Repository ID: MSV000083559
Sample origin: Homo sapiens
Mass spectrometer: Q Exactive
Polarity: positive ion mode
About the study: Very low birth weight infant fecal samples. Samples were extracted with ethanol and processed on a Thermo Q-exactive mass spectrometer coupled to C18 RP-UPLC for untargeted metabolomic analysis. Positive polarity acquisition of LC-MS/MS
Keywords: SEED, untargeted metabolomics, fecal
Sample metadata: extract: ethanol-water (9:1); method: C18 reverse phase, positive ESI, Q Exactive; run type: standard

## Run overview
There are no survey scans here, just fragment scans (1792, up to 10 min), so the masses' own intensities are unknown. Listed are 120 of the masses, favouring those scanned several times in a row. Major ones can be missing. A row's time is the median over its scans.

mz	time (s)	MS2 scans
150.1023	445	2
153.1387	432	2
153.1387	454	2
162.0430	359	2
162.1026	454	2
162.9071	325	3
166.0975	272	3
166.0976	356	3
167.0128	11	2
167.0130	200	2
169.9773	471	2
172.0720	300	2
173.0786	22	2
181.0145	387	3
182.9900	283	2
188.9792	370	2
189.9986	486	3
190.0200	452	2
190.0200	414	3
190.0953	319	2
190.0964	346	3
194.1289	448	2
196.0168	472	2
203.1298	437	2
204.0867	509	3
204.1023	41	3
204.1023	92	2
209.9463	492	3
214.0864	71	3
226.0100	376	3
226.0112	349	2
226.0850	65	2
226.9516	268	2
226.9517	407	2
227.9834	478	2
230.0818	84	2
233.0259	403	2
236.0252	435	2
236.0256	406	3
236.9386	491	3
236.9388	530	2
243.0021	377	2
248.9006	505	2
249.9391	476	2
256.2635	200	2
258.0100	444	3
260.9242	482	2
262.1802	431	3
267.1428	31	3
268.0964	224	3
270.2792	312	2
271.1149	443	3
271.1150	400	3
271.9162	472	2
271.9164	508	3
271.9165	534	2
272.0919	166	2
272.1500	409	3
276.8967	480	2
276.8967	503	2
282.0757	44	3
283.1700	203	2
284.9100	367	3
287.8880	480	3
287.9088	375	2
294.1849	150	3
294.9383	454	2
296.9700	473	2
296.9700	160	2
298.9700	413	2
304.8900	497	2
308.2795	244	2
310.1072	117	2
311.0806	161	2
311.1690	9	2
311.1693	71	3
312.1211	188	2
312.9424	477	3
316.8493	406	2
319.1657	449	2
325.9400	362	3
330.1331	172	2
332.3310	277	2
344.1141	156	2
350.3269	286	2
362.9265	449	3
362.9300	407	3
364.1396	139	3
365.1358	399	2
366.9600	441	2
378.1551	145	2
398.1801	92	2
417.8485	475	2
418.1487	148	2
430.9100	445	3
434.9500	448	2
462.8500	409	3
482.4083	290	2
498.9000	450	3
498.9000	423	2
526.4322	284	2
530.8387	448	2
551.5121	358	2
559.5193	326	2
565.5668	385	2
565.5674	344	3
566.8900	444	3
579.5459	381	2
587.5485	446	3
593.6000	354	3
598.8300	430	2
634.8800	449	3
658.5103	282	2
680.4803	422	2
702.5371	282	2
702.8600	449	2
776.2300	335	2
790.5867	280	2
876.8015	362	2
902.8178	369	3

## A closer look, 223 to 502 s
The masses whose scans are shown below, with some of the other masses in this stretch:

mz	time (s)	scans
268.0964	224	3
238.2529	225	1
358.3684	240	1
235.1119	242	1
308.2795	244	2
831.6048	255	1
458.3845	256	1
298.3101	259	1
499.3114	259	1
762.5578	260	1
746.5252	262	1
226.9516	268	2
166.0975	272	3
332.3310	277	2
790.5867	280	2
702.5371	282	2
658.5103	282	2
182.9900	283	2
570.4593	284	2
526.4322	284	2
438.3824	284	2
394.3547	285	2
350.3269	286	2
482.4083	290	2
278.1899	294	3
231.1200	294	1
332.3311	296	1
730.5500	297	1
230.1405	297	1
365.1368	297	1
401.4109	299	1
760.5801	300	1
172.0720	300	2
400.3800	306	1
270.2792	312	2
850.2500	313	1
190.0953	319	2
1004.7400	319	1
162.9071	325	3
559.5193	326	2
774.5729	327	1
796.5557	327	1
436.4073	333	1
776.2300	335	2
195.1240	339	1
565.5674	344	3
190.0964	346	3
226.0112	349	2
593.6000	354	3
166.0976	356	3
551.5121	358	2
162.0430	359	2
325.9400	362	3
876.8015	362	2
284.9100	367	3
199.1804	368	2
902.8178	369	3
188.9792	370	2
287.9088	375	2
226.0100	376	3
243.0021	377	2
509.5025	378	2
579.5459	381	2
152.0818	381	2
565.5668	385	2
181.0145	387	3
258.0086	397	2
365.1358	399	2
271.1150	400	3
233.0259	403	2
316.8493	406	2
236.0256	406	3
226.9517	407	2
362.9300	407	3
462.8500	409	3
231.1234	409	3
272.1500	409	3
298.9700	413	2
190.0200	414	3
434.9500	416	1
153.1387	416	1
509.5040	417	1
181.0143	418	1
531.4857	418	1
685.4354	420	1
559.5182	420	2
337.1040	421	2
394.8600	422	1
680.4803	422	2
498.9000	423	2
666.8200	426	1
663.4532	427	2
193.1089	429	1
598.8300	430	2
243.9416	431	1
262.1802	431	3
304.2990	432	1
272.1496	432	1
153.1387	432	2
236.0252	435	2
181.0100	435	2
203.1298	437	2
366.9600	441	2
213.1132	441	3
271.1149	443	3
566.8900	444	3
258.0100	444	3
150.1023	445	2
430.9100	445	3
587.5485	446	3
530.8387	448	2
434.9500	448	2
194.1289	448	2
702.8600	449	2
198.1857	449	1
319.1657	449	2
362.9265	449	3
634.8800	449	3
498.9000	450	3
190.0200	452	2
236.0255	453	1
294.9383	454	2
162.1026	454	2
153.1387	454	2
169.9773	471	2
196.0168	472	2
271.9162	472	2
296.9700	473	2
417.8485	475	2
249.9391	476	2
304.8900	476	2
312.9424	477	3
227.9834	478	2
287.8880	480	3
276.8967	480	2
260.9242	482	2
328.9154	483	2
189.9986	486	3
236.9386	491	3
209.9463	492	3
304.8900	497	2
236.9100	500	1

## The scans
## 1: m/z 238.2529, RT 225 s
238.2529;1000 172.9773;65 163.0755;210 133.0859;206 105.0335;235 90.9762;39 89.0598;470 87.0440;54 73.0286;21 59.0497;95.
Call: No annotation.

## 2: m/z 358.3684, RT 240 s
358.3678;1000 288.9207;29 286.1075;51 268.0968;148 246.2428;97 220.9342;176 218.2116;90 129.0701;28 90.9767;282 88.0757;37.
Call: Tentative composition C22H48NO2+.

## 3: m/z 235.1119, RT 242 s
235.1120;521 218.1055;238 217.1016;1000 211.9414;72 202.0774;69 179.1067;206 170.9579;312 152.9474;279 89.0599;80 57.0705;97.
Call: Composition C17H15O+; not identified further. A better scan would help confirm this.

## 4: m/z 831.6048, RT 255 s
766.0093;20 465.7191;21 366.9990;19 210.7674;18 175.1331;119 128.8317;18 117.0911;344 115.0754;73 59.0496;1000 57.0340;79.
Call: Likely CC(O)COC(C)COC(C)COC(C)COC(C)COC(C)COC(C)COC(C)COC(C)COC(C)COC(C)COC(C)COC(C)COC(C)CO (C42H86O15, [M+H]+). Confidence 0.79. Likely class: Organooxygen compounds.
Peak assignments:
  m/z 57.0340 C3H5O+
  m/z 59.0496 C3H7O+
  m/z 115.0754 C6H11O2+
  m/z 117.0911 C6H13O2+
  m/z 175.1331 C9H19O3+
Structure candidates for C42H86O15 [M+H]+, most likely first:
  CC(O)COC(C)COC(C)COC(C)COC(C)COC(C)COC(C)COC(C)COC(C)COC(C)COC(C)COC(C)COC(C)COC(C)CO (0.79)
  not listed (0.21)

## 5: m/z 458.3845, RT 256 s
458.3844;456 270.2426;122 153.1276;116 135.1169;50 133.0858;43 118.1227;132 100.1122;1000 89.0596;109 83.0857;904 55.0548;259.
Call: Tentative composition C26H52NO5+. Confidence 0.81.
Peak assignments:
  m/z 55.0548 C4H7+
  m/z 83.0857 C6H11+
  m/z 100.1122 C6H14N+
  m/z 118.1227 C6H16NO+
  m/z 135.1169 C10H15+
  m/z 153.1276 C10H17O+
  m/z 270.2426 C16H32NO2+ loss of C10H20O3
  m/z 458.3844 precursor

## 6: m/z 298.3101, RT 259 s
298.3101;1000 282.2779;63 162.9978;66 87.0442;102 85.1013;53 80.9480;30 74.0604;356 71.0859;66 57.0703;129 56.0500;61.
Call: Ion C19H40NO+, likely [M+H]+ of C19H39NO; structure open. Confidence 0.75.
Peak assignments:
  m/z 56.0500 C3H6N+
  m/z 57.0703 C4H9+
  m/z 71.0859 C5H11+
  m/z 74.0604 C3H8NO+
  m/z 85.1013 C6H13+
  m/z 282.2779 C18H36NO+ loss of CH4
  m/z 298.3101 precursor

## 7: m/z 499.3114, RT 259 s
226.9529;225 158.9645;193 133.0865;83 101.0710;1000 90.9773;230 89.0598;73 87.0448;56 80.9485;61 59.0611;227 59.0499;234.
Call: By mass alone: 133.0865 C6H13O3+, 101.0710 C4H9N2O+, 89.0598 C4H9O2+, 87.0448 C4H7O2+, 59.0611 C2H7N2+, 59.0499 C3H7O+.

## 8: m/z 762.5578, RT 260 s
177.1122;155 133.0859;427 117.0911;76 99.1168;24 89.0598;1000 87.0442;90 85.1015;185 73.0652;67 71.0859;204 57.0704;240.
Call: Ion C37H80NO14+, likely [M+NH4]+ of C37H76O14; structure open. Confidence 0.87. Likely class: Organooxygen compounds.
Peak assignments:
  m/z 57.0704 C4H9+
  m/z 71.0859 C5H11+
  m/z 73.0652 C4H9O+
  m/z 85.1015 C6H13+
  m/z 87.0442 C4H7O2+
  m/z 89.0598 C4H9O2+
  m/z 117.0911 C6H13O2+
  m/z 133.0859 C6H13O3+
  m/z 177.1122 C8H17O4+
Structure candidates for C37H76O14 [M+NH4]+, most likely first:
  CCCCCCCCCCCOCCOCCOCCOCCOCCOCCOCCOCCOCCOCCOCCOCCOCCO (0.46)
  not listed (0.54)

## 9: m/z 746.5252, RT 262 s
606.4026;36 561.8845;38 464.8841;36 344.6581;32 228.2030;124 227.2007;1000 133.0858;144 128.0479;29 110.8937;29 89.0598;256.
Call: Tentatively CCCCCCCCCCCC(=O)OCCOCCOCCOCCOCCOCCOCCOCCOCCOCCOCCOCCO or a related isomer (C36H72O14, [M+NH4]+). Confidence 0.70. Likely class: Fatty Acyls.
Peak assignments:
  m/z 89.0598 C4H9O2+
  m/z 133.0858 C6H13O3+
  m/z 227.2007 C14H27O2+

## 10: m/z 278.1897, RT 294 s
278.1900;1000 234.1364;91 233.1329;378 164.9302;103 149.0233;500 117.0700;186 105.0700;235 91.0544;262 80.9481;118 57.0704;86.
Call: Composition C20H24N+; not identified further. Confidence 1.00. Likely class: Dibenzocycloheptenes.
Peak assignments:
  m/z 57.0704 C4H9+
  m/z 91.0544 C7H7+ loss of C13H17N
  m/z 105.0700 C8H9+ loss of C12H15N
  m/z 117.0700 C9H9+ loss of C11H15N
  m/z 233.1329 C18H17+ loss of C2H7N
  m/z 278.1900 precursor

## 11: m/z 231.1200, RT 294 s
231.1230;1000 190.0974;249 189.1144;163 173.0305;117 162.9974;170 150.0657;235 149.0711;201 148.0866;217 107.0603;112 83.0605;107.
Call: By mass alone: 148.0866 C8H10N3+, 107.0603 C6H7N2+, 83.0605 C4H7N2+.

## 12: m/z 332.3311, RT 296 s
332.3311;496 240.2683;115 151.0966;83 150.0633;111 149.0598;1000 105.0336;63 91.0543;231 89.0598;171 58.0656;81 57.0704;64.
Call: Composition C23H42N+; not identified further. Much of the strong signal is not assigned to this ion.

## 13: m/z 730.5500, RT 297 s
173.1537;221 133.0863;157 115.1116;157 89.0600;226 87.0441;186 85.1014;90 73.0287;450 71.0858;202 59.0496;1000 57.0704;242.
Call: By mass alone: 89.0600 C4H9O2+, 87.0441 C4H7O2+, 85.1014 C6H13+, 73.0287 C3H5O2+, 71.0858 C5H11+, 59.0496 C3H7O+, 57.0704 C4H9+. Ranked ion formulas (unconfirmed): C40H76NO10+, score 0.22.

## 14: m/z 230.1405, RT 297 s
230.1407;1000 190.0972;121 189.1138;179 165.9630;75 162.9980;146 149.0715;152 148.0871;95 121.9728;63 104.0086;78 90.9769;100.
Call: Tentative composition C12H16N5+.

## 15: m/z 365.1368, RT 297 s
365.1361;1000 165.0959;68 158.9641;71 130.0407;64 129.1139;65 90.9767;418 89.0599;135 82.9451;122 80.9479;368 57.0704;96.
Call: Composition C20H22NaO5+; not identified further. Another ion of the same compound would help confirm this.

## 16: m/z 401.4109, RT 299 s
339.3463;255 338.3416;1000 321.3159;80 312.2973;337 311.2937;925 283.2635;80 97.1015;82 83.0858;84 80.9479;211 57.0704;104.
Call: By mass alone: 97.1015 C7H13+, 83.0858 C6H11+, 57.0704 C4H9+.

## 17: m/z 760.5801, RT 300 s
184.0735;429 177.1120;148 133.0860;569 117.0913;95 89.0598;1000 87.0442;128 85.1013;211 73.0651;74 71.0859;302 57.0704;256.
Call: By mass alone: 89.0598 C4H9O2+, 87.0442 C4H7O2+, 85.1013 C6H13+, 71.0859 C5H11+, 57.0704 C4H9+.

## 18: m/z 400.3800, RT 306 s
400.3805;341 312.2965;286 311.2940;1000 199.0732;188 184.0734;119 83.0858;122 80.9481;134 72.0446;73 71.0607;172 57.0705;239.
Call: Tentative composition C24H50NO3+. Confidence 0.69.
Peak assignments:
  m/z 57.0705 C4H9+
  m/z 72.0446 C3H6NO+
  m/z 83.0858 C6H11+
  m/z 311.2940 C20H39O2+ loss of C4H11NO
  m/z 400.3805 precursor

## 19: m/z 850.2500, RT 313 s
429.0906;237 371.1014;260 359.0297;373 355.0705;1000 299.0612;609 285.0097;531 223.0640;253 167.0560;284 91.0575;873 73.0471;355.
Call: Likely siloxane background ion. Confidence 0.95.

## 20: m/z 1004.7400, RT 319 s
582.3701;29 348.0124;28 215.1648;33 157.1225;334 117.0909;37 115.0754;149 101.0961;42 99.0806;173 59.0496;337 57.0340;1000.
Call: By mass alone: 59.0496 C3H7O+, 57.0340 C3H5O+.

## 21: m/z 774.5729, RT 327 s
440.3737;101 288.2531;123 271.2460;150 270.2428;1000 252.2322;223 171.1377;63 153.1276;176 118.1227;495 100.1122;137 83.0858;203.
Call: Tentatively Rhizoleucinoside, CCCCCCCC(CC(=O)NC(CO)CC(C)C)OC(=O)CC(CCCCCCC)OC(=O)CC(CCCCCCC)OC1OC(C)C(O)C(O)C1O or a related isomer (C42H79NO11, [M+H]+). Confidence 0.53. Likely class: Fatty Acyls.
Peak assignments:
  m/z 83.0858 C6H11+
  m/z 100.1122 C6H14N+
  m/z 118.1227 C6H16NO+
  m/z 153.1276 C10H17O+
  m/z 171.1377 C10H19O2+
  m/z 252.2322 C16H30NO+
  m/z 270.2428 C16H32NO2+
  m/z 288.2531 C16H34NO3+
  m/z 440.3737 C26H50NO4+

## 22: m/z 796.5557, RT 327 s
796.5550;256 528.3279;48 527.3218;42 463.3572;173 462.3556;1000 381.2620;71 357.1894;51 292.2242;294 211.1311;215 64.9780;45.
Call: Appears at about the same time as scan 21, and together they fit one molecule, C42H79NO11, as [M+H]+ there and [M+Na]+ here. Tentatively Rhizoleucinoside, CCCCCCCC(CC(=O)NC(CO)CC(C)C)OC(=O)CC(CCCCCCC)OC(=O)CC(CCCCCCC)OC1OC(C)C(O)C(O)C1O or a related isomer (C42H79NO11, [M+Na]+). Confidence 0.66.
Peak assignments:
  m/z 211.1311 C10H20NaO3+
  m/z 292.2242 C16H31NNaO2+
  m/z 796.5550 precursor

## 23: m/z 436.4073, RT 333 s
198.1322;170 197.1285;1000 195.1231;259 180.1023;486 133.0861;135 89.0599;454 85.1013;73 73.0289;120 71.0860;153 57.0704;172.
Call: By mass alone: 89.0599 C4H9O2+, 85.1013 C6H13+, 73.0289 C3H5O2+, 71.0860 C5H11+, 57.0704 C4H9+.

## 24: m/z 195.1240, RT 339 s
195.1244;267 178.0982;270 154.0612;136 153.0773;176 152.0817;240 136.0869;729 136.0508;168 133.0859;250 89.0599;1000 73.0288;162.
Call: Tentative composition C9H15N4O+. Confidence 0.60.
Peak assignments:
  m/z 136.0508 C6H6N3O+ loss of C3H9N
  m/z 136.0869 C7H10N3+ loss of C2H5NO
  m/z 152.0817 C7H10N3O+ loss of C2H5N
  m/z 153.0773 C6H9N4O+ loss of C3H6
  m/z 178.0982 C9H12N3O+ loss of NH3
  m/z 195.1244 precursor

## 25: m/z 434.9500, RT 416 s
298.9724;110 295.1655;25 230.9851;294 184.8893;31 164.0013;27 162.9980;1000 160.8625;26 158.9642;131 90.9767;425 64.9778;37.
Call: Likely inorganic or metal-containing ion. Confidence 0.80.

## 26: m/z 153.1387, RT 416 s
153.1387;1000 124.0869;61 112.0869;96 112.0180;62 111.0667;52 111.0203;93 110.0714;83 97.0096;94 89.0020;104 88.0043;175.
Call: Tentative composition C9H17N2+. A better scan would help confirm this.

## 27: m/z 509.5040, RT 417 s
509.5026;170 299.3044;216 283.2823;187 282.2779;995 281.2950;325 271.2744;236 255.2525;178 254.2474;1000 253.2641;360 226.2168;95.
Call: Likely N-[2-(tetradecanoylamino)ethyl]hexadecanamide, CCCCCCCCCCCCCCCC(=O)NCCNC(=O)CCCCCCCCCCCCC or a close isomer (C32H64N2O2, [M+H]+). Confidence 0.78.
Peak assignments:
  m/z 226.2168 C14H28NO+
  m/z 253.2641 C16H33N2+
  m/z 254.2474 C16H32NO+
  m/z 271.2744 C16H35N2O+
  m/z 281.2950 C18H37N2+
  m/z 282.2779 C18H36NO+
  m/z 299.3044 C18H39N2O+
  m/z 509.5026 precursor

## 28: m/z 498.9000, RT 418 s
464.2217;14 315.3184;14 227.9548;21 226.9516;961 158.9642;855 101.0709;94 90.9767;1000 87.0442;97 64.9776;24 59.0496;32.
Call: Likely salt cluster ion. Confidence 0.96.

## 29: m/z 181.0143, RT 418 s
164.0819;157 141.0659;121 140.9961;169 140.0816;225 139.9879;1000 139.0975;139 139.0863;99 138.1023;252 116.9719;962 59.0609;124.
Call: Likely nickel adduct ion: NiC6H9N3+. Confidence 0.54.

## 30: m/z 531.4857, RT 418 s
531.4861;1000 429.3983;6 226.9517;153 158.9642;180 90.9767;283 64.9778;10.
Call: Elutes with scan 27, and together they fit one molecule, C32H64N2O2, as [M+H]+ there and [M+Na]+ here. That would make the ion C32H64N2NaO2+.

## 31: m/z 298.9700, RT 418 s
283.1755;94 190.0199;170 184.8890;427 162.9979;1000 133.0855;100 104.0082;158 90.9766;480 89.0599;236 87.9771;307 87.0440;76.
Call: By mass alone: 89.0599 C4H9O2+, 87.0440 C4H7O2+.

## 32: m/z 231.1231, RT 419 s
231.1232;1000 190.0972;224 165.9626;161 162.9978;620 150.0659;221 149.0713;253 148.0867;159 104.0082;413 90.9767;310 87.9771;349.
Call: Tentative composition C12H15N4O+. A better scan would help confirm this.

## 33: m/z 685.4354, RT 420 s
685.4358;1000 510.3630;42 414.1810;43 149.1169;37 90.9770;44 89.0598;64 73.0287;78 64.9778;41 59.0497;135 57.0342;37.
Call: Composition C42H63NaO4P+; not identified further. Another ion of the same compound would help confirm this.

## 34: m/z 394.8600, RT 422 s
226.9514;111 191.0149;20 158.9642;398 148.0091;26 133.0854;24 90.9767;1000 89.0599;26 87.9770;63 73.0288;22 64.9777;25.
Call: Likely inorganic or metal-containing ion. Confidence 0.80.

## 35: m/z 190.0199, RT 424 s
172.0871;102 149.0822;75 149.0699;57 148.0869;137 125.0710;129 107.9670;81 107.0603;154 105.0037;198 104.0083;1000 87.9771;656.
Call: No annotation.

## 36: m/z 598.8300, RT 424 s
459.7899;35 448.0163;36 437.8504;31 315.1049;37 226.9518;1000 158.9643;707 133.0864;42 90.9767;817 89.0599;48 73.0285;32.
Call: Likely inorganic or metal-containing ion. Confidence 0.80.

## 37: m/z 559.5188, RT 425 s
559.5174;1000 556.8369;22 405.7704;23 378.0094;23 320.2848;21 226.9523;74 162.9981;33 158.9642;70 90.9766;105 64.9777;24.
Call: Tentative composition C34H68N2NaO2+. Another ion of the same compound would help confirm this.

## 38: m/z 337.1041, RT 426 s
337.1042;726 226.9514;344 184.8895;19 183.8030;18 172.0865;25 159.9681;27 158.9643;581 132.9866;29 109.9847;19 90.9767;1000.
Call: Composition C18H18NaO5+; not identified further. Another ion of the same compound would help confirm this. Much of the strong signal is not assigned to this ion.

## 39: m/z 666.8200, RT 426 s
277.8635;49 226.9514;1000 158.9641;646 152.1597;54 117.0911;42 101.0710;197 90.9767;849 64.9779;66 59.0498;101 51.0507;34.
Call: Likely inorganic or metal-containing ion. Confidence 0.80.

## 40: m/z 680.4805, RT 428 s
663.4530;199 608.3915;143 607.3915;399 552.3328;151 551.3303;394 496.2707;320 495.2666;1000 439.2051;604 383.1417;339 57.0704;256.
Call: Likely Tris(2,4-di-tert-butylphenyl)phosphate, CC(C)(C)c1ccc(OP(=O)(Oc2ccc(C(C)(C)C)cc2C(C)(C)C)Oc2ccc(C(C)(C)C)cc2C(C)(C)C)c(C(C)(C)C)c1 (C42H63O4P, [M+NH4]+). Confidence 0.86. Likely class: Organic phosphoric acids and derivatives.
Peak assignments:
  m/z 57.0704 C4H9+
  m/z 383.1417 C22H24O4P+
  m/z 439.2051 C26H32O4P+
  m/z 495.2666 C30H40O4P+ loss of C12H27N
  m/z 551.3303 C34H48O4P+ loss of C8H19N
  m/z 607.3915 C38H56O4P+ loss of C4H11N
  m/z 663.4530 C42H64O4P+ loss of NH3
Structure candidates for C42H63O4P [M+NH4]+, most likely first:
  Tris(2,4-di-tert-butylphenyl)phosphate, CC(C)(C)c1ccc(OP(=O)(Oc2ccc(C(C)(C)C)cc2C(C)(C)C)Oc2ccc(C(C)(C)C)cc2C(C)(C)C)c(C(C)(C)C)c1 (0.86)
  not listed (0.14)

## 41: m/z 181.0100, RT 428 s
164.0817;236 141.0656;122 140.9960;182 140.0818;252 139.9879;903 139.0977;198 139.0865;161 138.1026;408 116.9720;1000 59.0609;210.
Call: No confident match or formula.

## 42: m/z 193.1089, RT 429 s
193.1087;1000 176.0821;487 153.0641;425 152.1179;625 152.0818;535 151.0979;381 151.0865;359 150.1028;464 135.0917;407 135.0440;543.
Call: Tentative composition C9H13N4O+. This spectrum alone may not be enough to confirm it. Confidence 0.68.
Peak assignments:
  m/z 135.0917 C8H11N2+ loss of CH2N2O
  m/z 150.1028 C8H12N3+ loss of HNCO
  m/z 151.0865 C8H11N2O+ loss of CH2N2
  m/z 151.0979 C7H11N4+ loss of C2H2O
  m/z 152.0818 C7H10N3O+ loss of C2H3N
  m/z 176.0821 C9H10N3O+ loss of NH3
  m/z 193.1087 precursor

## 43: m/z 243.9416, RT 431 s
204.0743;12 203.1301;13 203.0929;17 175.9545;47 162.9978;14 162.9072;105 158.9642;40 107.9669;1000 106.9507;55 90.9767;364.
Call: Likely inorganic or metal-containing ion. Confidence 0.80.

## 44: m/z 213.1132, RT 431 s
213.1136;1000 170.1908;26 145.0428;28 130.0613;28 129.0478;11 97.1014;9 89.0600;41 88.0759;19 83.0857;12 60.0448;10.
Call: Tentative composition C12H13N4+. Another ion of the same compound would help confirm this.

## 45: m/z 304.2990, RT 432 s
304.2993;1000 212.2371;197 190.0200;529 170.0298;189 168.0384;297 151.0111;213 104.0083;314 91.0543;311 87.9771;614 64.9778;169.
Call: Composition C21H38N+; not identified further. A better scan would help confirm this. Much of the strong signal is not assigned to this ion.

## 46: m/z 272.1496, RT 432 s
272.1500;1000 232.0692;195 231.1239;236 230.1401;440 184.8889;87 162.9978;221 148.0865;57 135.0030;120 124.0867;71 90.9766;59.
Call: Neutral losses: C2H2O to 230.1401. By mass alone: 148.0865 C8H10N3+.

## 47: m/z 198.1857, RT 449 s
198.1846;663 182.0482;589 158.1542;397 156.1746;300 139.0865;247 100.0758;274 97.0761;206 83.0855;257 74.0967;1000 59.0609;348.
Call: Ion C12H24NO+, likely [M+H]+ of C12H23NO; structure open. Confidence 0.90.
Peak assignments:
  m/z 74.0967 C4H12N+ loss of C8H12O
  m/z 83.0855 C6H11+ loss of C6H13NO
  m/z 100.0758 C5H10NO+ loss of C7H14
  m/z 156.1746 C10H22N+ loss of C2H2O
  m/z 158.1542 C9H20NO+ loss of C3H4
  m/z 198.1846 precursor
Structure candidates for C12H23NO [M+H]+, most likely first:
  N-dec-9-enylacetamide, C=CCCCCCCCCNC(C)=O (0.16)
  not listed (0.84)

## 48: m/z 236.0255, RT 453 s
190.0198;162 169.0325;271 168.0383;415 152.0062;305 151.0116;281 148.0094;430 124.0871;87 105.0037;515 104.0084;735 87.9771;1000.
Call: Neutral losses: CH2O2 to 190.0198.

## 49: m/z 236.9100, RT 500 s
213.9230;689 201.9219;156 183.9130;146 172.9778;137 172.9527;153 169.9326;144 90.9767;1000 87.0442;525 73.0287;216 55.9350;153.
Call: Likely inorganic or metal-containing ion. Confidence 0.80.

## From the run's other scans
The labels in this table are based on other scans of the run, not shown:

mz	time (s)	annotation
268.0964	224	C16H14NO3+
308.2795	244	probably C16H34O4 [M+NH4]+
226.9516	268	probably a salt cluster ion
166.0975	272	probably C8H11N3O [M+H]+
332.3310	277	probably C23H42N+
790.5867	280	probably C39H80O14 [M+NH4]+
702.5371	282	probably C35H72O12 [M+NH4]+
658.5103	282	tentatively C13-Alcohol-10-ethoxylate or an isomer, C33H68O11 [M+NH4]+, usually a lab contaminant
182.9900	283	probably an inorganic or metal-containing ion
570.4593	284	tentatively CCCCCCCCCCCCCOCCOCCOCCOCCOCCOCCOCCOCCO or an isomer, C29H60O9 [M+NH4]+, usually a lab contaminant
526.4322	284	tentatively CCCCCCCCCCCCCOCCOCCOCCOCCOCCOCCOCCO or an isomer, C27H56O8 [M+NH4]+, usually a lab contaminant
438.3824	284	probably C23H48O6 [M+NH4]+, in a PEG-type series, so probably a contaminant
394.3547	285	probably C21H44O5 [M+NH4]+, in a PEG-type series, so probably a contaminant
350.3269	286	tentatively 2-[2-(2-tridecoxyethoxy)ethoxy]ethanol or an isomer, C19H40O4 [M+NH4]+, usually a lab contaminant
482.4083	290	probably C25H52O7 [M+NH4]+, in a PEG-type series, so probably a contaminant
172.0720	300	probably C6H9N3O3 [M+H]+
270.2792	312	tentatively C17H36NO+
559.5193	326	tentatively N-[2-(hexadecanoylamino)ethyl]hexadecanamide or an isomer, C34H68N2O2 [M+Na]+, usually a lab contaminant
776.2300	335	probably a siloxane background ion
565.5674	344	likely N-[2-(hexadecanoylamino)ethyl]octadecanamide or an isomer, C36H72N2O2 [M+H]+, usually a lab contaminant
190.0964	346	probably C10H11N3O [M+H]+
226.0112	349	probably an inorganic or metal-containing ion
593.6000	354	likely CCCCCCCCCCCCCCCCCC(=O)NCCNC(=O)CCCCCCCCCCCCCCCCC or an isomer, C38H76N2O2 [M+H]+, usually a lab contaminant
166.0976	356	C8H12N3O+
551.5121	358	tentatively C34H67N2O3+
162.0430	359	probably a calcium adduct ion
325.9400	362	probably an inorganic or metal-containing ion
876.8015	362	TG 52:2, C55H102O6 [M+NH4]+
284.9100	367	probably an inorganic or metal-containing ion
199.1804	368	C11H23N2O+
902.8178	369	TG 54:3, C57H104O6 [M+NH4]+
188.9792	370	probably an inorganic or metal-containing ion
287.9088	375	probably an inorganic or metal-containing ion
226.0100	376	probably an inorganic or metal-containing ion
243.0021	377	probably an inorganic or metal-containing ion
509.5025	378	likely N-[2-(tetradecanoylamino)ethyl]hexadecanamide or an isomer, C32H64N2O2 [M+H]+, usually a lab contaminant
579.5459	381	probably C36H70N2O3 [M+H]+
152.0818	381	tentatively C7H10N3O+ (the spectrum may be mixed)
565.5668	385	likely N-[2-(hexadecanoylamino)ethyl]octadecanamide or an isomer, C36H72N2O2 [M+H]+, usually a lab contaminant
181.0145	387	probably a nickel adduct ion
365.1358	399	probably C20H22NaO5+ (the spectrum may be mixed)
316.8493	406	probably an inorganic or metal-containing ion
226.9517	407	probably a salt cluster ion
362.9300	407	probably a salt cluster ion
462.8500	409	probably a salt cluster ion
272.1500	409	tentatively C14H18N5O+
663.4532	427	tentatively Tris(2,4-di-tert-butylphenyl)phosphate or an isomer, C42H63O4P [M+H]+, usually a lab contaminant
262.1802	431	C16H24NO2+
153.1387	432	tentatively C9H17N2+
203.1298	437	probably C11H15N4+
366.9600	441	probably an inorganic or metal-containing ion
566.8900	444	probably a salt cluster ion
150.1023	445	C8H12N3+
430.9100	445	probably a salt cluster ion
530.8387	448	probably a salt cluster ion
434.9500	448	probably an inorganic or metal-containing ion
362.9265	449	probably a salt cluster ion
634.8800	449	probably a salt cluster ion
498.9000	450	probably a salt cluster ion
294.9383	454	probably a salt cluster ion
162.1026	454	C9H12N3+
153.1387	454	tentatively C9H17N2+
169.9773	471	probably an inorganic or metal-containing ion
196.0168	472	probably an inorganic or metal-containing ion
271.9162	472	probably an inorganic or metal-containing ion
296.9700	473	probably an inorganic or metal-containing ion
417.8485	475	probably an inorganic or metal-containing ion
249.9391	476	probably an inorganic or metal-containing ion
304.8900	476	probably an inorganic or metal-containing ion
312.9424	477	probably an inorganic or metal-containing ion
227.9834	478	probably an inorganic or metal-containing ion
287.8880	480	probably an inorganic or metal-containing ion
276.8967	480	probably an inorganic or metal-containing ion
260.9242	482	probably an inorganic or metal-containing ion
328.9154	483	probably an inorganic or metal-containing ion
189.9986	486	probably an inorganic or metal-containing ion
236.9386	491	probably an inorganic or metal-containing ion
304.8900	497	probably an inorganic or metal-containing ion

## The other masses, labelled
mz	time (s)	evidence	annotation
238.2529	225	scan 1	unknown
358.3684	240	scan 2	tentatively C22H48NO2+
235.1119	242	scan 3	probably C17H15O+
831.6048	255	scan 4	likely CC(O)COC(C)COC(C)COC(C)COC(C)COC(C)COC(C)COC(C)COC(C)COC(C)COC(C)COC(C)COC(C)COC(C)CO, C42H86O15 [M+H]+, usually a lab contaminant
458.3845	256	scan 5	tentatively C26H52NO5+
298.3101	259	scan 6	probably C19H39NO [M+H]+
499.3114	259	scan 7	unknown
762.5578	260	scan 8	probably C37H76O14 [M+NH4]+, in a PEG-type series, so probably a contaminant
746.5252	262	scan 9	tentatively CCCCCCCCCCCC(=O)OCCOCCOCCOCCOCCOCCOCCOCCOCCOCCOCCOCCO or an isomer, C36H72O14 [M+NH4]+, usually a lab contaminant
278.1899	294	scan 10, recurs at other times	C20H24N+ (perhaps background, or a peak's tail)
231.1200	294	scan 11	unknown
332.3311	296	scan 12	probably C23H42N+ (the spectrum may be mixed)
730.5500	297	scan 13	unknown
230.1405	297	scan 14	tentatively C12H16N5+
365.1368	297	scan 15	probably C20H22NaO5+
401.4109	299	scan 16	unknown
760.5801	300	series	probably an ethoxylated polymer, one of a series with steps of C2H4O
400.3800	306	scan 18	tentatively C24H50NO3+
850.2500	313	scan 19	probably a siloxane background ion
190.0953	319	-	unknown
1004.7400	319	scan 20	unknown
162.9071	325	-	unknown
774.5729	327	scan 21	tentatively Rhizoleucinoside or an isomer, C42H79NO11 [M+H]+
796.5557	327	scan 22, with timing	probably [M+Na]+ of the molecule that gives 774.5729 (tentatively Rhizoleucinoside or an isomer)
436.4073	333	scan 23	unknown
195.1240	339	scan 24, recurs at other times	tentatively C9H15N4O+ (perhaps background, or a peak's tail)
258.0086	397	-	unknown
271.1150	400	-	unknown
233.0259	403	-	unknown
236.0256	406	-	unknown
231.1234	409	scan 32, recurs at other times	tentatively C12H15N4O+ (perhaps background, or a peak's tail)
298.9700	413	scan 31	unknown
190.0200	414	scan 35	unknown
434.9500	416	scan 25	probably an inorganic or metal-containing ion
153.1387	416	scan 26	tentatively C9H17N2+
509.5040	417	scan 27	likely N-[2-(tetradecanoylamino)ethyl]hexadecanamide or an isomer, C32H64N2O2 [M+H]+, usually a lab contaminant
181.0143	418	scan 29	probably a nickel adduct ion
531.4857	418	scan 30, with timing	probably [M+Na]+ of the molecule that gives 509.5040 (C32H64N2O2), usually a lab contaminant
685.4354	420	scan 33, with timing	probably [M+Na]+ of the molecule that gives 680.4803 (likely Tris(2,4-di-tert-butylphenyl)phosphate), usually a lab contaminant
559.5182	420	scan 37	tentatively C34H68N2NaO2+
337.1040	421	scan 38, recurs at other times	probably C18H18NaO5+ (the spectrum may be mixed) (perhaps background, or a peak's tail)
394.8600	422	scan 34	probably an inorganic or metal-containing ion
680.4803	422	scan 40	likely Tris(2,4-di-tert-butylphenyl)phosphate, C42H63O4P [M+NH4]+, usually a lab contaminant
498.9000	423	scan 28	probably a salt cluster ion
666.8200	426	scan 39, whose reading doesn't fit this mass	unknown
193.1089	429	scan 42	tentatively C9H13N4O+
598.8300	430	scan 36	probably an inorganic or metal-containing ion
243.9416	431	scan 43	probably an inorganic or metal-containing ion
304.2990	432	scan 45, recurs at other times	probably C21H38N+ (the spectrum may be mixed) (perhaps background, or a peak's tail)
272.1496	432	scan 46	unknown
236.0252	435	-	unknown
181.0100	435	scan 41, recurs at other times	unknown (perhaps background, or a peak's tail)
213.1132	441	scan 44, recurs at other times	tentatively C12H13N4+ (perhaps background, or a peak's tail)
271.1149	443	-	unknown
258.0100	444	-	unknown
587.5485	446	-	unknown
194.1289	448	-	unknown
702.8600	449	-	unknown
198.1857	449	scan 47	probably C12H23NO [M+H]+
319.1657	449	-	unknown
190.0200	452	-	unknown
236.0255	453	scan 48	unknown
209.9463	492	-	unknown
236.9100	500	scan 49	probably an inorganic or metal-containing ion

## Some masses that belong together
- At 327 s, 2 masses probably come from one molecule, tentatively Rhizoleucinoside or an isomer (C42H79NO11): 774.5729 [M+H]+ and 796.5557 [M+Na]+.
- At 417 s, 2 masses probably come from one molecule, likely N-[2-(tetradecanoylamino)ethyl]hexadecanamide or an isomer (C32H64N2O2), usually a lab contaminant: 509.5040 [M+H]+ and 531.4857 [M+Na]+.
- At 422 s, 2 masses probably come from one molecule, likely Tris(2,4-di-tert-butylphenyl)phosphate (C42H63O4P), usually a lab contaminant: 680.4803 [M+NH4]+ and 685.4354 [M+Na]+.